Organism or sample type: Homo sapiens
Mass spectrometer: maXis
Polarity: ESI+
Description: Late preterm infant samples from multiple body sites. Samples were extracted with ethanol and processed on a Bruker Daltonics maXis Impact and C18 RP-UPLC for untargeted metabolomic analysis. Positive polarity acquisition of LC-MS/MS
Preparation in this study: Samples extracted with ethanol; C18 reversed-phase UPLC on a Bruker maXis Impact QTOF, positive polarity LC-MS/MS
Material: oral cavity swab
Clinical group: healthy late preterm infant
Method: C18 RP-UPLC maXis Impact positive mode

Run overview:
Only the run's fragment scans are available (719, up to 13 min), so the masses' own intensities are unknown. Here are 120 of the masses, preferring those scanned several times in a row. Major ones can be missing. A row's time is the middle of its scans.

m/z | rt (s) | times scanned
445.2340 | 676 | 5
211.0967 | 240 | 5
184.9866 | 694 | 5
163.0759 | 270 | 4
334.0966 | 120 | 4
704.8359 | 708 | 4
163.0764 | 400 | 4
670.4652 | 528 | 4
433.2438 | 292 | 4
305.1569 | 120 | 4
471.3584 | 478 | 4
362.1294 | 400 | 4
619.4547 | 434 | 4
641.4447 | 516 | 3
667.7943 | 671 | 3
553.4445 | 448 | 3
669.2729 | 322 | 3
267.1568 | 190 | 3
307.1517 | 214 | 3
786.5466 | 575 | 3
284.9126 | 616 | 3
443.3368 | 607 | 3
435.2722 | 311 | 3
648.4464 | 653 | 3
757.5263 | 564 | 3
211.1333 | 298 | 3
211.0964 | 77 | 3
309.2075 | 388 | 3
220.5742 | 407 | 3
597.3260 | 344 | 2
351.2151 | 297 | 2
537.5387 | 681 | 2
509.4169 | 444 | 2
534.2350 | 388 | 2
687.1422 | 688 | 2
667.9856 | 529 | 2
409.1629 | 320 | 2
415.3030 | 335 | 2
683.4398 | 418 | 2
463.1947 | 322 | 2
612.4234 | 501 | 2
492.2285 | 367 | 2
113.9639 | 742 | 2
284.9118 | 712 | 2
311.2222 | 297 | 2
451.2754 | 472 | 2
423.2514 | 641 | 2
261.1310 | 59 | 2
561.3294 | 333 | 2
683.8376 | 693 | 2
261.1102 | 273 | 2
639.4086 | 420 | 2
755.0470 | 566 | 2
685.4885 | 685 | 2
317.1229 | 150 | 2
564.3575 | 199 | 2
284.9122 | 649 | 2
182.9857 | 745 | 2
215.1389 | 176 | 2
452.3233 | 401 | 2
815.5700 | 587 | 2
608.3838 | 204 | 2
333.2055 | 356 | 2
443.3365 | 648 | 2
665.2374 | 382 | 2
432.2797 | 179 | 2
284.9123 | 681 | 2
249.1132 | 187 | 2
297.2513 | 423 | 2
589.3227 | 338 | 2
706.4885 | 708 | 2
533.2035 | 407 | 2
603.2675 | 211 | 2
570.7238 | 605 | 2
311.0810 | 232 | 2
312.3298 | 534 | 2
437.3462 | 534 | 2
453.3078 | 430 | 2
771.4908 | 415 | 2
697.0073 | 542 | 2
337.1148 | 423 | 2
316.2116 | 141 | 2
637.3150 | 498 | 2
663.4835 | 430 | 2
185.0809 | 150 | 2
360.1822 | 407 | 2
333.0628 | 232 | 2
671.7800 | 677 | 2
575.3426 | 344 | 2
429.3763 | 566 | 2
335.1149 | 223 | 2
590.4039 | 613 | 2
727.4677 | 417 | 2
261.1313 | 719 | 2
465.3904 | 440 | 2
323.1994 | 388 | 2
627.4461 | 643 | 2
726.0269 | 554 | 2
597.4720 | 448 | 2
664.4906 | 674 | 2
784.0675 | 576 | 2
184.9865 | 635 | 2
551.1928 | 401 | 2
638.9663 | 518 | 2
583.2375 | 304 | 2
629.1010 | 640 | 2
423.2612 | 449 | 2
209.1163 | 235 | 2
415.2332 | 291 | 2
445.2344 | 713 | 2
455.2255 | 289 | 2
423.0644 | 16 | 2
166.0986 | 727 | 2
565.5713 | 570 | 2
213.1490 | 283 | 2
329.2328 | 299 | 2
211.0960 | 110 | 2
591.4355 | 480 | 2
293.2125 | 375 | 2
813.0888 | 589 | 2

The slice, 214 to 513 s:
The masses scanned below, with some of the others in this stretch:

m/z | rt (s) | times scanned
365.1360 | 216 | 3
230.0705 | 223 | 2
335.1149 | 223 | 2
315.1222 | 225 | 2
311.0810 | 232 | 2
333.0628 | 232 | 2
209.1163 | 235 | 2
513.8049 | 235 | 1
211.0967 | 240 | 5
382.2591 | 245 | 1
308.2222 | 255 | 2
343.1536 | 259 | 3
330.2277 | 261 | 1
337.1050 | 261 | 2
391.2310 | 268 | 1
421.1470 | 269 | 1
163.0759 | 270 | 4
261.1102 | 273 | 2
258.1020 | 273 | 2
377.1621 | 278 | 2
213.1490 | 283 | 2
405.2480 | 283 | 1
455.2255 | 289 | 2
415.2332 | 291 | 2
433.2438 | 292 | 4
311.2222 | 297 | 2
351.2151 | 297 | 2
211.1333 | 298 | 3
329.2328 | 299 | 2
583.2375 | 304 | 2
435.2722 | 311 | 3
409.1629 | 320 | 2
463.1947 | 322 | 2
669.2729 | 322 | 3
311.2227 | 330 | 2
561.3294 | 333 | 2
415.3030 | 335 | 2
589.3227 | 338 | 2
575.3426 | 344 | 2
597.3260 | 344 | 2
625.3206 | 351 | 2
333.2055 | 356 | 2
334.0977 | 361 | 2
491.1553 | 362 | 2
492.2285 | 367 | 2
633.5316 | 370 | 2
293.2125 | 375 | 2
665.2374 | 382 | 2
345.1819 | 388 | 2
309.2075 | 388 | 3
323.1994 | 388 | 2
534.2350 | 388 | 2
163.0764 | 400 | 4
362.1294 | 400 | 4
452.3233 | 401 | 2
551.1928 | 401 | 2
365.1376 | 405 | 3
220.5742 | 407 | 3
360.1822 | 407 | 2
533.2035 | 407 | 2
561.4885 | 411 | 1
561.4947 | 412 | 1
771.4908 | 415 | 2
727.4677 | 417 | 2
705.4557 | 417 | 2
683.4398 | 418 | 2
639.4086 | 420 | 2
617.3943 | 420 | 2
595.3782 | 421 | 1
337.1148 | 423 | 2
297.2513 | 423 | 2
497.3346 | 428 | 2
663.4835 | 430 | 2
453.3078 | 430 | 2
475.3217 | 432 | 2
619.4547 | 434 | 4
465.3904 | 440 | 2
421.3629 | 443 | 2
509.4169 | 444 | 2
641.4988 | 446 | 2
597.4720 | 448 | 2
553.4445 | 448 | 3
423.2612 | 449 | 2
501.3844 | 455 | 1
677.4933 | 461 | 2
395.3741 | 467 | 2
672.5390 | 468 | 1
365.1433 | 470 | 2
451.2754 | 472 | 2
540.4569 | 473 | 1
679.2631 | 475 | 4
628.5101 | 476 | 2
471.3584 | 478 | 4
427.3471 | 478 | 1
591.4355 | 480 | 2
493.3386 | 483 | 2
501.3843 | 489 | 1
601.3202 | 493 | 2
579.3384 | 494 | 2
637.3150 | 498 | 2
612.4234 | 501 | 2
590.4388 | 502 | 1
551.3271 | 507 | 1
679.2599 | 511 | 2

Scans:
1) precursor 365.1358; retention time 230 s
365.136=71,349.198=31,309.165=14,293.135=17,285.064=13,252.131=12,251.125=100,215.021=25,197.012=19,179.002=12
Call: Best ion formula, uncertain: C20H22NaO5+. This scan alone may not settle the call.

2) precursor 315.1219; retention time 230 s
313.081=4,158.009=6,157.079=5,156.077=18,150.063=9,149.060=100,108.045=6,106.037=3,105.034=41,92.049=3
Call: [M+H]+ of C18H18O5, probably Diethylene glycol dibenzoate, O=C(OCCOCCOC(=O)c1ccccc1)c1ccccc1. This scan alone may not settle the call. Confidence 0.81.
Annotated peaks: 105.034 C7H5O+ benzoyl; 149.060 C9H9O2+ (piece *CCOC(=O)c1ccccc1)
Candidates for C18H18O5 [M+H]+, with the chance of each: Diethylene glycol dibenzoate, O=C(OCCOCCOC(=O)c1ccccc1)c1ccccc1: 0.81; other: 0.19

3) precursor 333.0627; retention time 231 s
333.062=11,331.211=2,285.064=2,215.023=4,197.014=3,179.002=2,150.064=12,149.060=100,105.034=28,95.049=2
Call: [M+Na]+ of C12H14N4O4S, probably Sulfadimethoxine, COc1cc(NS(=O)(=O)c2ccc(N)cc2)nc(OC)n1. Confidence 0.74. Class: Benzene and substituted derivatives. This ion alone may not settle the call.
Annotated peaks: 105.034 C7H5O+; 149.060 C9H9O2+; 333.062 C12H14N4NaO4S+ (precursor)

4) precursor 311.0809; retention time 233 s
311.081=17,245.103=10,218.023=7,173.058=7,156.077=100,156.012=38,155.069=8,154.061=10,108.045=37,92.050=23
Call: Elutes with scan 3, and the two masses fit one molecule, C12H14N4O4S, as [M+Na]+ there and [M+H]+ here. [M+H]+ of C12H14N4O4S, probably Sulfadimethoxine, COc1cc(NS(=O)(=O)c2ccc(N)cc2)nc(OC)n1. Confidence 0.79. Class: Benzene and substituted derivatives.
Annotated peaks: 92.050 C6H6N+ (piece *c1ccc(N)cc1); 108.045 C6H6NO+; 154.061 C6H8N3O2+ (piece *Nc1cc(OC)nc(OC)n1); 156.012 C6H6NO2S+ (piece *S(=O)(=O)c1ccc(N)cc1); 156.077 C6H10N3O2+ (piece *Nc1cc(OC)nc(OC)n1); 218.023 C6H8N3O4S+ (piece *S(=O)(=O)Nc1cc(OC)nc(OC)n1); 245.103 C12H13N4O2+ (loss of H2O2S); 311.081 C12H15N4O4S+ (precursor)
Candidates for C12H14N4O4S [M+H]+, with the chance of each: Sulfadimethoxine, COc1cc(NS(=O)(=O)c2ccc(N)cc2)nc(OC)n1: 0.79; sulphamoprine, COc1cc(OC)nc(NS(=O)(=O)c2ccc(N)cc2)n1: 0.09; Sulfadoxine, COc1ncnc(NS(=O)(=O)c2ccc(N)cc2)c1OC: 0.05; other: 0.07

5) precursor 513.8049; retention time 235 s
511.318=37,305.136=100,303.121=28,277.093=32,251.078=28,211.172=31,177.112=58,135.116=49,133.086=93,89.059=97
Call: Fragments with one fitting formula: 89.059 C4H9O2+. Possible markers: 89.059 (polyethylene glycol unit). No formula scored well. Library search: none.

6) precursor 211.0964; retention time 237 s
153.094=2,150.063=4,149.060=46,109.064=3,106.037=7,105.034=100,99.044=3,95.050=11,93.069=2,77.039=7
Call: [M+H]+ of C11H14O4, probably 2-(2-Hydroxyethoxy)ethyl benzoate, O=C(OCCOCCO)c1ccccc1. Confidence 0.74. Class: Benzene and substituted derivatives.
Annotated peaks: 77.039 C6H5+ phenyl; 95.050 C6H7O+; 105.034 C7H5O+ benzoyl; 149.060 C9H9O2+ (piece *CCOC(=O)c1ccccc1)
Candidates for C11H14O4 [M+H]+, with the chance of each: 2-(2-Hydroxyethoxy)ethyl benzoate, O=C(OCCOCCO)c1ccccc1: 0.74; other: 0.26

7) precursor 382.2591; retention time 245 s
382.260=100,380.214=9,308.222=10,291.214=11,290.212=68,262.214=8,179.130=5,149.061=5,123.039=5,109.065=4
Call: Likely formula C21H35NO5 ([M+H]+, ion C21H36NO5+). Confidence 0.83.
Annotated peaks: 109.065 C7H9O+; 149.061 C9H9O2+; 290.212 C18H28NO2+ (loss of C3H8O3); 308.222 C18H30NO3+ (loss of C3H6O2); 382.260 C21H36NO5+ (precursor)

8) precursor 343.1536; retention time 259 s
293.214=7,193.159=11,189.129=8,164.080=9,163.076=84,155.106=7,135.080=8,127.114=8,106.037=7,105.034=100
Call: Likely formula C20H22O5 ([M+H]+, ion C20H23O5+). Confidence 0.72.
Annotated peaks: 105.034 C7H5O+; 127.114 C8H15O+; 135.080 C9H11O+; 155.106 C9H15O2+; 163.076 C10H11O2+; 189.129 C13H17O+
Candidates for C20H22O5 [M+H]+, with the chance of each: Di(propylene glycol) dibenzoate, CC(COCC(C)OC(=O)c1ccccc1)OC(=O)c1ccccc1: 0.23; other: 0.77

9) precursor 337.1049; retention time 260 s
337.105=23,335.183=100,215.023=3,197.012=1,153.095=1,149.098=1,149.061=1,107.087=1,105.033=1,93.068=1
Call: Ion formula C18H18NaO5+; adduct and structure open. This scan alone may not settle the call. Some main peaks are unassigned, so the spectrum may be mixed.

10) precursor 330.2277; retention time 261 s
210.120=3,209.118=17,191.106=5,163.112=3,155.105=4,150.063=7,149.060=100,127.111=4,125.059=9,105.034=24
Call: Likely formula C17H28O5 ([M+NH4]+, ion C17H32NO5+). This scan alone may not settle the call. Confidence 0.76.
Annotated peaks: 105.034 C7H5O+; 125.059 C7H9O2+; 149.060 C9H9O2+

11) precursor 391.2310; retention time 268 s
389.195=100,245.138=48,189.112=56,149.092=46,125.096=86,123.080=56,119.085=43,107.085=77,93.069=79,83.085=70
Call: Best ion formula, uncertain: C19H35O8+. This scan alone may not settle the call. Confidence 0.78.
Annotated peaks: 83.085 C6H11+; 93.069 C7H9+; 107.085 C8H11+; 119.085 C9H11+; 123.080 C8H11O+; 125.096 C8H13O+; 189.112 C9H17O4+; 245.138 C12H21O5+

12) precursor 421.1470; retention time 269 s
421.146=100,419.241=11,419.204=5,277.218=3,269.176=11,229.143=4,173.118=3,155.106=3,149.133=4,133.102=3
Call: Best ion formula, uncertain: C19H26NaO9+. This scan alone may not settle the call. Confidence 0.73.
Annotated peaks: 133.102 C10H13+; 149.133 C11H17+; 173.118 C9H17O3+; 269.176 C15H25O4+; 421.146 C19H26NaO9+ (precursor)

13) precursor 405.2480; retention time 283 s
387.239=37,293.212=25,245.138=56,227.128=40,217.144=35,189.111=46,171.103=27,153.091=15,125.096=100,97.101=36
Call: Best ion formula, uncertain: C20H37O8+.
Annotated peaks: 97.101 C7H13+; 125.096 C8H13O+; 153.091 C9H13O2+; 171.103 C9H15O3+; 189.111 C9H17O4+; 217.144 C11H21O4+; 227.128 C12H19O4+; 245.138 C12H21O5+; 293.212 C18H29O3+; 387.239 C20H35O7+ (loss of H2O)

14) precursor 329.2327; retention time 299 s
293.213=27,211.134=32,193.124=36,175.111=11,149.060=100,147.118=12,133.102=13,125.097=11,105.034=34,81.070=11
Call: Tentatively the lipid FA 18:2;O3 (C18H32O5, [M+H]+). Confidence 0.58.
Annotated peaks: 81.070 C6H9+; 105.034 C7H5O+; 125.097 C8H13O+; 133.102 C10H13+; 147.118 C11H15+; 149.060 C9H9O2+; 175.111 C12H15O+; 211.134 C12H19O3+; 293.213 C18H29O3+ (loss of 2 H2O)

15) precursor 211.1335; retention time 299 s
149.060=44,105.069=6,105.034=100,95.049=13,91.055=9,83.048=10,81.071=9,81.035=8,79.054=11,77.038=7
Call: Likely formula C12H18O3 ([M+H]+, ion C12H19O3+). Confidence 0.85.
Annotated peaks: 77.038 C6H5+; 79.054 C6H7+; 81.035 C5H5O+; 81.071 C6H9+; 83.048 C5H7O+; 91.055 C7H7+; 95.049 C6H7O+; 105.034 C7H5O+; 105.069 C8H9+; 149.060 C9H9O2+

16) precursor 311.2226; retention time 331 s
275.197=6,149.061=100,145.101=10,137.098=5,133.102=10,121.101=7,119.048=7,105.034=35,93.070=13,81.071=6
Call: Best ion formula, uncertain: C18H31O4+. Confidence 0.82.
Annotated peaks: 81.071 C6H9+; 93.070 C7H9+; 105.034 C7H5O+; 119.048 C8H7O+; 121.101 C9H13+; 133.102 C10H13+; 137.098 C9H13O+; 145.101 C11H13+; 149.061 C9H9O2+

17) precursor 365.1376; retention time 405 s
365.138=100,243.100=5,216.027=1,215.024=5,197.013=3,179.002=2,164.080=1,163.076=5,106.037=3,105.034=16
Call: Tentatively Di(propylene glycol) dibenzoate, CC(COCC(C)OC(=O)c1ccccc1)OC(=O)c1ccccc1 (C20H22O5, [M+Na]+). Confidence 0.55. Class: Benzene and substituted derivatives.
Annotated peaks: 105.034 C7H5O+; 163.076 C10H11O2+; 365.138 C20H22NaO5+ (precursor)
Candidates for C20H22O5 [M+Na]+, with the chance of each: Di(propylene glycol) dibenzoate, CC(COCC(C)OC(=O)c1ccccc1)OC(=O)c1ccccc1: 0.55; 2-(2-benzoyloxypropoxy)propyl benzoate, CC(COC(=O)c1ccccc1)OCC(C)OC(=O)c1ccccc1: 0.16; 2-(1-benzoyloxypropan-2-yloxy)propyl benzoate, CC(COC(=O)c1ccccc1)OC(C)COC(=O)c1ccccc1: 0.07; other: 0.22

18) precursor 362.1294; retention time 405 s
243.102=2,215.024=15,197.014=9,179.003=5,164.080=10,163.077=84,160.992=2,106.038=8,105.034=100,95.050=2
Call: No formula scored well. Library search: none.

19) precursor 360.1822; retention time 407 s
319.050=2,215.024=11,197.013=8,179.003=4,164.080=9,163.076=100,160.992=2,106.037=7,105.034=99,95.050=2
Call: Tentatively Di(propylene glycol) dibenzoate, CC(COCC(C)OC(=O)c1ccccc1)OC(=O)c1ccccc1 (C20H22O5, [M+NH4]+). Confidence 0.62. Class: Benzene and substituted derivatives.
Annotated peaks: 105.034 C7H5O+; 163.076 C10H11O2+
Candidates for C20H22O5 [M+NH4]+, with the chance of each: Di(propylene glycol) dibenzoate, CC(COCC(C)OC(=O)c1ccccc1)OC(=O)c1ccccc1: 0.62; 2-(2-benzoyloxypropoxy)propyl benzoate, CC(COC(=O)c1ccccc1)OCC(C)OC(=O)c1ccccc1: 0.14; 2-(1-benzoyloxypropan-2-yloxy)propyl benzoate, CC(COC(=O)c1ccccc1)OC(C)COC(=O)c1ccccc1: 0.06; 3-(3-benzoyloxypropoxy)propyl benzoate, O=C(OCCCOCCCOC(=O)c1ccccc1)c1ccccc1: 0.04; other: 0.14

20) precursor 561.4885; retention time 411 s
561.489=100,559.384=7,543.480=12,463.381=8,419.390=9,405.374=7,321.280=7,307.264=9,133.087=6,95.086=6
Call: Best ion formula, uncertain: C36H65O4+. Confidence 0.76.
Annotated peaks: 95.086 C7H11+; 307.264 C20H35O2+; 321.280 C21H37O2+; 405.374 C27H49O2+; 419.390 C28H51O2+; 463.381 C29H51O4+ (loss of C7H14); 543.480 C36H63O3+ (loss of H2O); 561.489 C36H65O4+ (precursor)

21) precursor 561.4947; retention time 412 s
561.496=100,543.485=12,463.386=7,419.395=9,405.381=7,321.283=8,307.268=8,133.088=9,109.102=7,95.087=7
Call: Mass differences fit H2O to 543.485. Fragments with one fitting formula: 109.102 C8H13+, 95.087 C7H11+. No formula scored well. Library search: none.

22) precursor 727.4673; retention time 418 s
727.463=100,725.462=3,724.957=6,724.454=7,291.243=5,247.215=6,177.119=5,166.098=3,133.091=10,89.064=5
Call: Best ion formula, uncertain: C37H68NaO12+. This ion alone may not settle the call.

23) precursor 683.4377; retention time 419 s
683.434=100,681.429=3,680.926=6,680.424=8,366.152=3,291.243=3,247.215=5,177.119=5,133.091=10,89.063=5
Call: Best ion formula, uncertain: C35H64NaO11+. This scan alone may not settle the call.

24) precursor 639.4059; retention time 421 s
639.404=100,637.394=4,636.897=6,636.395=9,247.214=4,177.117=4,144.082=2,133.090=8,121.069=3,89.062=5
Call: Best ion formula, uncertain: C33H60NaO10+. This scan alone may not settle the call.

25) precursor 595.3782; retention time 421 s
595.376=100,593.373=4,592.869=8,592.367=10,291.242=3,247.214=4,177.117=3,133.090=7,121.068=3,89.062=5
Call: Best ion formula, uncertain: C31H56NaO9+. This scan alone may not settle the call.

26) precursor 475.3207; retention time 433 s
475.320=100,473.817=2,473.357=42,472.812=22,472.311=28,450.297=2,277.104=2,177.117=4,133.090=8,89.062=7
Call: Best ion formula, uncertain: C27H43N2O5+. This spectrum alone may not be enough to confirm it.

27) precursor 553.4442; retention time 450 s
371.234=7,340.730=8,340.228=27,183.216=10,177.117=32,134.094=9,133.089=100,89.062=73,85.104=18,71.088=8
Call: Best ion formula, uncertain: C28H61N2O8+. This ion alone may not settle the call. Confidence 0.87.

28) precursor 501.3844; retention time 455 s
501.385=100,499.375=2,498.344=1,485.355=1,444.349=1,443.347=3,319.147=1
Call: Ranked ion formulas (unconfirmed): C34H49N2O+, score 0.14. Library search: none.

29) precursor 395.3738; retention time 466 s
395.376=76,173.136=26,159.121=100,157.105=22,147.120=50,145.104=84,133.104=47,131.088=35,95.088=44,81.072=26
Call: Fragments with one fitting formula: 95.088 C7H11+. No formula scored well. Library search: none.

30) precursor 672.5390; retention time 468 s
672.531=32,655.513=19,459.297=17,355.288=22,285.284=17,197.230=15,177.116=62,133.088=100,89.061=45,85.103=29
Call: Mass differences fit NH3 to 655.513. Fragments with one fitting formula: 89.061 C4H9O2+, 85.103 C6H13+. Possible markers: 89.061 (polyethylene glycol unit). No formula scored well. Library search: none.

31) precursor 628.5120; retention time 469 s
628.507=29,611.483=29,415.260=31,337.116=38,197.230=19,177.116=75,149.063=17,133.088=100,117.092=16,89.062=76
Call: Mass differences fit NH3 to 611.483. Fragments with one fitting formula: 89.062 C4H9O2+. Possible markers: 89.062 (polyethylene glycol unit). No formula scored well. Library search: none.

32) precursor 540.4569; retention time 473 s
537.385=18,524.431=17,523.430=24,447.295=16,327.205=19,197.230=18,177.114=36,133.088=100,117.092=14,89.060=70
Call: Best ion formula, uncertain: C32H62NO5+. This scan alone may not settle the call. Confidence 0.65.
Annotated peaks: 117.092 C6H13O2+; 524.431 C31H58NO5+ (loss of CH4)

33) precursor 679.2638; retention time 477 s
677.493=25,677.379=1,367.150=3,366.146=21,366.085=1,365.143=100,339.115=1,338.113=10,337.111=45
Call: Ranked ion formulas (unconfirmed): C33H43O15+, score 0.27. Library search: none.

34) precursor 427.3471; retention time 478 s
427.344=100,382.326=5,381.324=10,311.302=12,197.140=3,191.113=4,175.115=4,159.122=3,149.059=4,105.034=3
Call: Mass differences fit CH3NO to 382.326. No formula scored well. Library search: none.

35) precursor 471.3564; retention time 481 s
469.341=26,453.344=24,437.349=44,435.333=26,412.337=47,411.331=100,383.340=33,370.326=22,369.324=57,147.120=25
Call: Best ion formula, uncertain: C29H47N2O3+. This scan alone may not settle the call. Confidence 0.78.
Annotated peaks: 411.331 C28H43O2+ (loss of CH4N2O); 435.333 C29H43N2O+ (loss of 2 H2O); 453.344 C29H45N2O2+ (loss of H2O)

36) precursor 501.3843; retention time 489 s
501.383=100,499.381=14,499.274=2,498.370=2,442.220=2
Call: Best ion formula, uncertain: C30H52NaO4+. The selected precursor is its M+2 isotope peak. Confidence 0.54.

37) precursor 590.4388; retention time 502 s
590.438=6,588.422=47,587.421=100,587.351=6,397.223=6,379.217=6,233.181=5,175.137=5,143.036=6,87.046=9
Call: Fragments with one fitting formula: 87.046 C4H7O2+. Ranked ion formulas (unconfirmed): C30H60N3O8+, score 0.10. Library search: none.

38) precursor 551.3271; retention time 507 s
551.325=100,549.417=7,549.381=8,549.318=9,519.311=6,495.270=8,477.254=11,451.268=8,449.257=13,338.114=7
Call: Likely formula C33H43FN2O4 ([M+H]+, ion C33H44FN2O4+). This scan alone may not settle the call. Confidence 0.71.
Annotated peaks: 477.254 C29H34FN2O3+ (loss of C4H10O); 495.270 C29H36FN2O4+ (loss of C4H8); 551.325 C33H44FN2O4+ (precursor)
Candidates for C33H43FN2O4 [M+H]+, with the chance of each: Cc1nc2c(cc(C3CCC(C)(C)CC3)n2C)c(-c2cc(F)c3c(c2C)CCCO3)c1C(OC(C)(C)C)C(=O)O: 0.27; other: 0.73

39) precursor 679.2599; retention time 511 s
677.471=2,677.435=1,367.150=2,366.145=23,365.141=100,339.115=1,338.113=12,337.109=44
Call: Ranked ion formulas (unconfirmed): C33H43O15+, score 0.43. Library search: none.

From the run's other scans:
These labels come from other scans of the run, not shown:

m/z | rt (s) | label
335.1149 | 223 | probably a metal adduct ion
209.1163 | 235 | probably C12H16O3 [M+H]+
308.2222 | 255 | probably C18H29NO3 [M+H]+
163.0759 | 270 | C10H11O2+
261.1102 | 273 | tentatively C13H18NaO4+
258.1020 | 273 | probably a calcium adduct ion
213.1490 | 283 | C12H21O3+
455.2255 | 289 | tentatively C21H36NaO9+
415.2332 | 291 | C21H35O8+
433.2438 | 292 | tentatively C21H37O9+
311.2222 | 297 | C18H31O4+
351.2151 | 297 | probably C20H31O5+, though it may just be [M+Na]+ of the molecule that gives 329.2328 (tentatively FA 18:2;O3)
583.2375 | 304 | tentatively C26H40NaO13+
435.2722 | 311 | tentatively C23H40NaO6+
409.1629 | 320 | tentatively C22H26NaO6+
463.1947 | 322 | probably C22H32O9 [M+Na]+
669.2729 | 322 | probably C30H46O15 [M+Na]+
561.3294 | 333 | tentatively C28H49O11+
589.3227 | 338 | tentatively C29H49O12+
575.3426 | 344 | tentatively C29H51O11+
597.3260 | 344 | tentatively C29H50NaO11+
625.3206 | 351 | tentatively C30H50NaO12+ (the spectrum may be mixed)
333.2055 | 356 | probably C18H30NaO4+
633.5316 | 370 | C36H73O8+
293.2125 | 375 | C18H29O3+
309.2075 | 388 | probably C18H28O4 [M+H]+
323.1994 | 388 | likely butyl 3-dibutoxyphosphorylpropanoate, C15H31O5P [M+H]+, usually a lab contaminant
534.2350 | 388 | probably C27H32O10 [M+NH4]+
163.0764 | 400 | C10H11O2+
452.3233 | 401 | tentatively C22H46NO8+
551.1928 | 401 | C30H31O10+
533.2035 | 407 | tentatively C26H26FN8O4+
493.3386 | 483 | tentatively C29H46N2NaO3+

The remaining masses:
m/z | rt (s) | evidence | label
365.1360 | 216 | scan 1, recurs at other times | tentatively C20H22NaO5+ (perhaps background, or a peak's tail)
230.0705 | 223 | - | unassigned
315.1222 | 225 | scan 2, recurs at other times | likely Diethylene glycol dibenzoate, C18H18O5 [M+H]+, usually a lab contaminant (perhaps background, or a peak's tail)
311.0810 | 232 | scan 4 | likely Sulfadimethoxine, C12H14N4O4S [M+H]+, often an added standard
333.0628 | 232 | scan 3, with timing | probably [M+Na]+ of the molecule that gives 311.0810 (likely Sulfadimethoxine), often an added standard
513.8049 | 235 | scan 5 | unassigned
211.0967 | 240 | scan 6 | likely 2-(2-Hydroxyethoxy)ethyl benzoate, C11H14O4 [M+H]+, usually a lab contaminant
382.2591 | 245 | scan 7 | probably C21H35NO5 [M+H]+
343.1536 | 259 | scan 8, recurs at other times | probably C20H22O5 [M+H]+ (perhaps background, or a peak's tail)
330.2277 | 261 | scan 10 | probably C17H28O5 [M+NH4]+
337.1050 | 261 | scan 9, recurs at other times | probably C18H18NaO5+ (the spectrum may be mixed) (perhaps background, or a peak's tail)
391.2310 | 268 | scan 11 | tentatively C19H35O8+
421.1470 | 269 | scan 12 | tentatively C19H26NaO9+
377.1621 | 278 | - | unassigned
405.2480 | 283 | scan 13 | tentatively C20H37O8+
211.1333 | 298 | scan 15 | probably C12H18O3 [M+H]+
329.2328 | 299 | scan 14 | tentatively FA 18:2;O3, C18H32O5 [M+H]+
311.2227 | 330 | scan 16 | tentatively C18H31O4+
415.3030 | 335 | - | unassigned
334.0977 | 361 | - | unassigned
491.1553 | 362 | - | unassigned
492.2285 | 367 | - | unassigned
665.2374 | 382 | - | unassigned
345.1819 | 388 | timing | probably [M+Na]+ of the molecule that gives 323.1994 (likely butyl 3-dibutoxyphosphorylpropanoate), usually a lab contaminant
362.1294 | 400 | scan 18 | unassigned
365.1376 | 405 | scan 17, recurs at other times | tentatively Di(propylene glycol) dibenzoate, C20H22O5 [M+Na]+, usually a lab contaminant (perhaps background, or a peak's tail)
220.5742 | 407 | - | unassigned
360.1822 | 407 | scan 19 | tentatively Di(propylene glycol) dibenzoate, C20H22O5 [M+NH4]+, usually a lab contaminant
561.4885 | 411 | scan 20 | tentatively C36H65O4+
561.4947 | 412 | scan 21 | unassigned
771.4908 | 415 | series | likely a PEG-type polymer or detergent, one of a series with steps of C2H4O
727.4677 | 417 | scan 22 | tentatively C37H68NaO12+, in a PEG-type series, so probably a contaminant
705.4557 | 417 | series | likely a PEG-type polymer or detergent, one of a series with steps of C2H4O
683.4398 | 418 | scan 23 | tentatively C35H64NaO11+, in a PEG-type series, so probably a contaminant
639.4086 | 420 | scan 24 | tentatively C33H60NaO10+, in a PEG-type series, so probably a contaminant
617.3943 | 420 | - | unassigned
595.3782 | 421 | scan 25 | tentatively C31H56NaO9+, in a PEG-type series, so probably a contaminant
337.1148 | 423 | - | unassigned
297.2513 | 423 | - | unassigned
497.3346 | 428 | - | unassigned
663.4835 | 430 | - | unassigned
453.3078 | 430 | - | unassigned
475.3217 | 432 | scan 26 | tentatively C27H43N2O5+
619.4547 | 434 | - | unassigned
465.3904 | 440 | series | likely a PEG-type polymer or detergent, one of a series with steps of C2H4O
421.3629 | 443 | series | likely a PEG-type polymer or detergent, one of a series with steps of C2H4O
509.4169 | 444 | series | likely a PEG-type polymer or detergent, one of a series with steps of C2H4O
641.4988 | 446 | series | likely a PEG-type polymer or detergent, one of a series with steps of C2H4O
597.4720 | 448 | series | likely a PEG-type polymer or detergent, one of a series with steps of C2H4O
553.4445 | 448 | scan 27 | tentatively C28H61N2O8+
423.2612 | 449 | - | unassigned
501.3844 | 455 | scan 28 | unassigned
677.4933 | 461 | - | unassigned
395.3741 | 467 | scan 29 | unassigned
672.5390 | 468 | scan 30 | unassigned
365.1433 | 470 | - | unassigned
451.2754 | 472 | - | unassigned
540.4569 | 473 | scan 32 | tentatively C32H62NO5+
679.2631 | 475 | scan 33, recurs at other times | unassigned (perhaps background, or a peak's tail)
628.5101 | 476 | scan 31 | unassigned
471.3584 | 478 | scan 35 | tentatively C29H47N2O3+
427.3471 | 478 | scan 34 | unassigned
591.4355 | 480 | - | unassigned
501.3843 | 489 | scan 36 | perhaps an isotope peak of C30H52NaO4+
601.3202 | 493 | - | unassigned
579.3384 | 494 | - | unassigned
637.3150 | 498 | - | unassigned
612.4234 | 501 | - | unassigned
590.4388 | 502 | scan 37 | unassigned
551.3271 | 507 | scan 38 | probably C33H43FN2O4 [M+H]+
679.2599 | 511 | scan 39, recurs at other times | unassigned (perhaps background, or a peak's tail)

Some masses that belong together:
- At 232 s, 2 masses probably come from one molecule, likely Sulfadimethoxine (C12H14N4O4S), often an added standard: 311.0810 [M+H]+ and 333.0628 [M+Na]+.
- At 388 s, 2 masses probably come from one molecule, likely butyl 3-dibutoxyphosphorylpropanoate (C15H31O5P), usually a lab contaminant: 323.1994 [M+H]+ and 345.1819 [M+Na]+.